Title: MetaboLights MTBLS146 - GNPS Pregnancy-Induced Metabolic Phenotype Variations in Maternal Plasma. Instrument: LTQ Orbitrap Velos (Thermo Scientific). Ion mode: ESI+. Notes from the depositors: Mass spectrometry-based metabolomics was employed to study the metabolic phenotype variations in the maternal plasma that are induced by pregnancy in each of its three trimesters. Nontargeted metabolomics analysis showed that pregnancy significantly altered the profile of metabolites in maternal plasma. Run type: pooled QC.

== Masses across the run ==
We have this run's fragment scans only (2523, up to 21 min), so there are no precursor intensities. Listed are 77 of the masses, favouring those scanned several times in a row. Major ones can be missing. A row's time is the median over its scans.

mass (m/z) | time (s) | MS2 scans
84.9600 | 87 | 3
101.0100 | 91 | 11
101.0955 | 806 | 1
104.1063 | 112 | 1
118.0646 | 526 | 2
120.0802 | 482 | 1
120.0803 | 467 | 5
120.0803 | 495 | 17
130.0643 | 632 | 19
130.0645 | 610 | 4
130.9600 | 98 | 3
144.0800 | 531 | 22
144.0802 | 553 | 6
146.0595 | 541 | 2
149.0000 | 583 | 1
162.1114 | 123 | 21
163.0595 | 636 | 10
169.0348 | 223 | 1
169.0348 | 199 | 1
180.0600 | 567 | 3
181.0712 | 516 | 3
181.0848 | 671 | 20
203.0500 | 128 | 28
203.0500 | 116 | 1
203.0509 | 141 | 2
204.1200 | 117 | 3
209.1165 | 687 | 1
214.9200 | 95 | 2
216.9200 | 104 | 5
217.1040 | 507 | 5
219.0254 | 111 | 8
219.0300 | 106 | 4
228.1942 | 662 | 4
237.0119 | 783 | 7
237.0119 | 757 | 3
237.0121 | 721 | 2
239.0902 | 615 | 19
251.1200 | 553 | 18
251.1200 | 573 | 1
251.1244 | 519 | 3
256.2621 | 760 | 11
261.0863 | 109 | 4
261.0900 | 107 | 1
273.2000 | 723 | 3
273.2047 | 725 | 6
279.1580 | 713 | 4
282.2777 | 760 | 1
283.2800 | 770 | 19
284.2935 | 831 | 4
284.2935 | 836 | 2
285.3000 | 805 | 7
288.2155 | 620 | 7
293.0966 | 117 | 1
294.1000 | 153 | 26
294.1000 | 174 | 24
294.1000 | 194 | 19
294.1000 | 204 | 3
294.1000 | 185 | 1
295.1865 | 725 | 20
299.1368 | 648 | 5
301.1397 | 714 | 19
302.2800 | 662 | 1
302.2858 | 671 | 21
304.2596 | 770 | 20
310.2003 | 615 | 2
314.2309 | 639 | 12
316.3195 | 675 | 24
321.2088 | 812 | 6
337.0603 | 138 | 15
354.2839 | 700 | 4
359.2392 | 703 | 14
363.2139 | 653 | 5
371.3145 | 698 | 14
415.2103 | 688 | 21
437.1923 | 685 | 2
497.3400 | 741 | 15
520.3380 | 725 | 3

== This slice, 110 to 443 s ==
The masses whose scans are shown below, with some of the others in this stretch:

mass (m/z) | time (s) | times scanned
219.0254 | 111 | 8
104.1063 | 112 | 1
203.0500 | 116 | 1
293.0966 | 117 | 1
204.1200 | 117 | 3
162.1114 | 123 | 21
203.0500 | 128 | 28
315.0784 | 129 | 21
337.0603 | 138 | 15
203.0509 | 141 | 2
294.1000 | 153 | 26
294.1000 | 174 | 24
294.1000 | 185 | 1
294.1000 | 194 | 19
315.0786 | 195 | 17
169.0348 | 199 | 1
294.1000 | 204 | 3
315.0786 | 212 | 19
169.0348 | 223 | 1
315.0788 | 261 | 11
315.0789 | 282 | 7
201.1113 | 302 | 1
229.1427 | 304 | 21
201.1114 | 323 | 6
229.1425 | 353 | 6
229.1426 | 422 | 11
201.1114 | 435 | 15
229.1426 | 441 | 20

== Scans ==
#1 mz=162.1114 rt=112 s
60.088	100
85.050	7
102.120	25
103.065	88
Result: Best ion formula, uncertain: C7H16NO3+. This scan alone may not settle the call. Some main peaks are unassigned, so the spectrum may be mixed.

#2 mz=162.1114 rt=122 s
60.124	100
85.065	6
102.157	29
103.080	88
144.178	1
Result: Best ion formula, uncertain: C7H16NO3+. This scan alone may not settle the call. Some main peaks are unassigned, so the spectrum may be mixed.

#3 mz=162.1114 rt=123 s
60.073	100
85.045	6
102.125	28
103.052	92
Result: Best ion formula, uncertain: C7H16NO3+. This scan alone may not settle the call. Some main peaks are unassigned, so the spectrum may be mixed.

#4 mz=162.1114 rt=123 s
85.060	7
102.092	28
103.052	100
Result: Best ion formula, uncertain: C7H16NO3+. This scan alone may not settle the call. Some main peaks are unassigned, so the spectrum may be mixed.

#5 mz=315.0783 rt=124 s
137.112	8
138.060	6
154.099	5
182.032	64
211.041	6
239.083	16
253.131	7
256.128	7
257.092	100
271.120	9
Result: Best ion formula, uncertain: C10H16N2NaO8+. This scan alone may not settle the call. Some main peaks are unassigned, so the spectrum may be mixed.

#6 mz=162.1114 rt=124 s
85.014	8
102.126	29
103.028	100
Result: Best ion formula, uncertain: C7H16NO3+. This scan alone may not settle the call.

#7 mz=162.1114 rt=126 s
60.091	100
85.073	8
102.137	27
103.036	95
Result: Best ion formula, uncertain: C7H16NO3+. This scan alone may not settle the call. Some main peaks are unassigned, so the spectrum may be mixed.

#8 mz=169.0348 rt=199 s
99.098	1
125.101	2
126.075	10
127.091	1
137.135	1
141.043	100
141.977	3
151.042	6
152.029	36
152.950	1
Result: Best ion formula, uncertain: C5H5N4O3+. This scan alone may not settle the call.

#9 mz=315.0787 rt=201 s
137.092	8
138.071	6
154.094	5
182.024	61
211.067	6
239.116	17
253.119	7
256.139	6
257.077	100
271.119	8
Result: EDTA, O=C(O)CN(CCN(CC(=O)O)CC(=O)O)CC(=O)O; C10H16N2O8, [M+Na]+. No standard was run. Estimated probability 0.95.
Peak assignments: 211.067 = C7H12N2NaO4+; 137.092 = C4H13N2O3+
Structure candidates for C10H16N2O8 [M+Na]+, most likely first: EDTA, O=C(O)CN(CCN(CC(=O)O)CC(=O)O)CC(=O)O 0.95; other 0.05

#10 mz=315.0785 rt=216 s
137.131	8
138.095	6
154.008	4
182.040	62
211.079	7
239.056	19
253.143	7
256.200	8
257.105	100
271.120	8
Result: Best ion formula, uncertain: C10H16N2NaO8+. This scan alone may not settle the call. Some main peaks are unassigned, so the spectrum may be mixed.

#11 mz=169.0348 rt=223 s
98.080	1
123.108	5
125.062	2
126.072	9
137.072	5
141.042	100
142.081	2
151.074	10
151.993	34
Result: [M+H]+ of C5H4N4O3, probably Uric acid, O=c1[nH]c(=O)c2[nH]c(O)nc2[nH]1. This scan alone may not settle the call. Estimated probability 0.77.
Peak assignments: 141.042 = C4H5N4O2+ (CO lost)
Structure candidates for C5H4N4O3 [M+H]+, most likely first: Uric acid, O=c1[nH]c(=O)c2[nH]c(O)nc2[nH]1 0.77; other 0.23

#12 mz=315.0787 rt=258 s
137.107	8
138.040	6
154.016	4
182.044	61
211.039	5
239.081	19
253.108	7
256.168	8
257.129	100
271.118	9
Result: Best ion formula, uncertain: C10H16N2NaO8+. This scan alone may not settle the call. Some main peaks are unassigned, so the spectrum may be mixed.

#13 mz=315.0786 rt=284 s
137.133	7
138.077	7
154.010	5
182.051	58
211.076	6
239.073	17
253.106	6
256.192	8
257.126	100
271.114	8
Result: Best ion formula, uncertain: C10H16N2NaO8+. This scan alone may not settle the call. Some main peaks are unassigned, so the spectrum may be mixed.

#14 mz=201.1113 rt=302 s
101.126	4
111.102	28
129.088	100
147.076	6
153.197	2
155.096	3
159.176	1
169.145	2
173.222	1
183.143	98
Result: Best ion formula, uncertain: C10H17O4+. This scan alone may not settle the call. Some main peaks are unassigned, so the spectrum may be mixed.

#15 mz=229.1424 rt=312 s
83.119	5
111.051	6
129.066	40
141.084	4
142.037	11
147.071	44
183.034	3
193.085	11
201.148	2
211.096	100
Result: Best ion formula, uncertain: C12H21O4+. This scan alone may not settle the call. Some main peaks are unassigned, so the spectrum may be mixed.

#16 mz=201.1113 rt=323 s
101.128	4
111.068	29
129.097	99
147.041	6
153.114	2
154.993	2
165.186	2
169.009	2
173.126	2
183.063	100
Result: Best ion formula, uncertain: C10H17O4+. This scan alone may not settle the call. Some main peaks are unassigned, so the spectrum may be mixed.

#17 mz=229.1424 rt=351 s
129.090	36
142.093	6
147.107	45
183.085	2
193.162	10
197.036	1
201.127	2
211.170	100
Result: Best ion formula, uncertain: C12H21O4+. This scan alone may not settle the call. Some main peaks are unassigned, so the spectrum may be mixed.

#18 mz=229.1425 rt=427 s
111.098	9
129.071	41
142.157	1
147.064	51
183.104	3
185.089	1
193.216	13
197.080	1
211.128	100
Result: Best ion formula, uncertain: C12H21O4+. This scan alone may not settle the call. Some main peaks are unassigned, so the spectrum may be mixed.

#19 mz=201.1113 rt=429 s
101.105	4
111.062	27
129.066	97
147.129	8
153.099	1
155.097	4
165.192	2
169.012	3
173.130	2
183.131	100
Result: Best ion formula, uncertain: C10H17O4+. This scan alone may not settle the call. Some main peaks are unassigned, so the spectrum may be mixed.

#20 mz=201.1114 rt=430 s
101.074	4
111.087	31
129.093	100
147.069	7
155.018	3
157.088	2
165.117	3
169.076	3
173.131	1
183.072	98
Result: Best ion formula, uncertain: C10H17O4+. This scan alone may not settle the call. Some main peaks are unassigned, so the spectrum may be mixed.

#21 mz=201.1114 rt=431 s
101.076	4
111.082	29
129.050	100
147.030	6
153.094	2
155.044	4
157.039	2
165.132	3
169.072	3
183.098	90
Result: Best ion formula, uncertain: C10H17O4+. This scan alone may not settle the call.

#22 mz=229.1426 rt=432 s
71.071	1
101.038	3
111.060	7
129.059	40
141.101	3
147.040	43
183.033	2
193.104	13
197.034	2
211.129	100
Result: Best ion formula, uncertain: C12H21O4+. This scan alone may not settle the call.

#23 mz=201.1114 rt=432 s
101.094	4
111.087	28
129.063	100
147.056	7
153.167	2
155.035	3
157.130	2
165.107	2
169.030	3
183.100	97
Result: Best ion formula, uncertain: C10H17O4+. This scan alone may not settle the call. Some main peaks are unassigned, so the spectrum may be mixed.

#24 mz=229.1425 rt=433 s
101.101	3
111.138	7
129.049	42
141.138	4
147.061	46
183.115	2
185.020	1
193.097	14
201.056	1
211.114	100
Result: Best ion formula, uncertain: C12H21O4+. This scan alone may not settle the call. Some main peaks are unassigned, so the spectrum may be mixed.

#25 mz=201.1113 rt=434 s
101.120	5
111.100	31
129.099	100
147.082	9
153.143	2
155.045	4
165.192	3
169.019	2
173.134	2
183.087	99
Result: Best ion formula, uncertain: C10H17O4+. This scan alone may not settle the call. Some main peaks are unassigned, so the spectrum may be mixed.

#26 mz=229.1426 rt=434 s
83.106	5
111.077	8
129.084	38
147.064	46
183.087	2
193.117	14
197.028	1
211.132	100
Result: C12H21O4+; most likely C12H20O4 as [M+H]+. No structure assigned. Estimated probability 0.73.
Peak assignments: 211.132 = C12H19O3+ (H2O lost); 147.064 = C6H11O4+ (C6H10 lost)

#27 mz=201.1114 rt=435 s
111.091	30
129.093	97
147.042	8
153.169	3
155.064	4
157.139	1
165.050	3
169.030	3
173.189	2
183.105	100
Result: Best ion formula, uncertain: C10H17O4+. This scan alone may not settle the call. Some main peaks are unassigned, so the spectrum may be mixed.

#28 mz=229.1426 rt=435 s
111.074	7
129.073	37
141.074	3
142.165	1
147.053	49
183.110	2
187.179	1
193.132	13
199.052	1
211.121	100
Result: The ion is C12H21O4+. This scan alone may not settle the call. Some main peaks are unassigned, so the spectrum may be mixed.

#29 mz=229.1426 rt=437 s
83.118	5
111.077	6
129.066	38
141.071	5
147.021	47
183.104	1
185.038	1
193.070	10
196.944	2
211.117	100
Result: Best ion formula, uncertain: C12H21O4+. This scan alone may not settle the call. Some main peaks are unassigned, so the spectrum may be mixed.

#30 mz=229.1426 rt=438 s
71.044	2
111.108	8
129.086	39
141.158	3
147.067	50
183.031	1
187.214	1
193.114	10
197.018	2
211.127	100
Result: Best ion formula, uncertain: C12H21O4+. This scan alone may not settle the call. Some main peaks are unassigned, so the spectrum may be mixed.

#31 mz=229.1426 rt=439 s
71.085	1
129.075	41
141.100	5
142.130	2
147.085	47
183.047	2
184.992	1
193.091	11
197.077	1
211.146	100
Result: Best ion formula, uncertain: C12H21O4+. This scan alone may not settle the call. Some main peaks are unassigned, so the spectrum may be mixed.

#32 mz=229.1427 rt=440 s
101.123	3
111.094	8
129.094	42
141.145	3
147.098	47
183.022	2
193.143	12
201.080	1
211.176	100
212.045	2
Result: Best ion formula, uncertain: C12H21O4+. This scan alone may not settle the call. Some main peaks are unassigned, so the spectrum may be mixed.

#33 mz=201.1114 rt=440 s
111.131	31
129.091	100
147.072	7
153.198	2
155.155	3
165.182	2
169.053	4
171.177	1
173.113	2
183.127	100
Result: Best ion formula, uncertain: C10H17O4+. This scan alone may not settle the call. Some main peaks are unassigned, so the spectrum may be mixed.

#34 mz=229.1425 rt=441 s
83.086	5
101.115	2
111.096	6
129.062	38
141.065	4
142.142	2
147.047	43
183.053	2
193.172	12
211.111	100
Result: Best ion formula, uncertain: C12H21O4+. This scan alone may not settle the call. Some main peaks are unassigned, so the spectrum may be mixed.

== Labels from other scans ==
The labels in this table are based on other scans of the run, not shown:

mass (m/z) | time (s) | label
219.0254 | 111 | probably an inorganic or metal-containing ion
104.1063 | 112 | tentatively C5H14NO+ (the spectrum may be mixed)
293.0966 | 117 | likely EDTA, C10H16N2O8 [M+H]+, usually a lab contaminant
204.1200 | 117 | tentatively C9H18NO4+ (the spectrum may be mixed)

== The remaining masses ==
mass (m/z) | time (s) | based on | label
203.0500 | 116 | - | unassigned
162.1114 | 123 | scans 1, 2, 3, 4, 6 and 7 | tentatively C7H16NO3+ (the spectrum may be mixed)
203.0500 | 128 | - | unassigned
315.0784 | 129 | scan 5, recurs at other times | tentatively C10H16N2NaO8+ (the spectrum may be mixed) (perhaps background, or a peak's tail)
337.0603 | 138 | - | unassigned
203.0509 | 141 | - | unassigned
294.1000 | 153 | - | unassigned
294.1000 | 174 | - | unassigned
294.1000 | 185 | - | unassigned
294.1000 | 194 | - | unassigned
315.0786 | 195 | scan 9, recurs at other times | EDTA, C10H16N2O8 [M+Na]+, usually a lab contaminant (perhaps background, or a peak's tail)
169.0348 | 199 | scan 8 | tentatively C5H5N4O3+
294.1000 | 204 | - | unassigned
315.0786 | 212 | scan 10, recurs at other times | tentatively C10H16N2NaO8+ (the spectrum may be mixed) (perhaps background, or a peak's tail)
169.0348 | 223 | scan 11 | likely Uric acid, C5H4N4O3 [M+H]+
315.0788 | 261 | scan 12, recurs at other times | tentatively C10H16N2NaO8+ (the spectrum may be mixed) (perhaps background, or a peak's tail)
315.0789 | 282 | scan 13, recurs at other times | tentatively C10H16N2NaO8+ (the spectrum may be mixed) (perhaps background, or a peak's tail)
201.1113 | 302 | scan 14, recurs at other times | tentatively C10H17O4+ (the spectrum may be mixed) (perhaps background, or a peak's tail)
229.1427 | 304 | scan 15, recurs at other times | tentatively C12H21O4+ (the spectrum may be mixed) (perhaps background, or a peak's tail)
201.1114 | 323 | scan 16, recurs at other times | tentatively C10H17O4+ (the spectrum may be mixed) (perhaps background, or a peak's tail)
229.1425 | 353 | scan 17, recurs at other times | tentatively C12H21O4+ (the spectrum may be mixed) (perhaps background, or a peak's tail)
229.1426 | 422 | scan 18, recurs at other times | tentatively C12H21O4+ (the spectrum may be mixed) (perhaps background, or a peak's tail)
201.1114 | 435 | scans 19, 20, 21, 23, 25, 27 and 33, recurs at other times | tentatively C10H17O4+ (the spectrum may be mixed) (perhaps background, or a peak's tail)
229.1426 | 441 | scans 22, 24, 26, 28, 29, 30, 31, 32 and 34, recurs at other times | probably C12H20O4 [M+H]+ (perhaps background, or a peak's tail)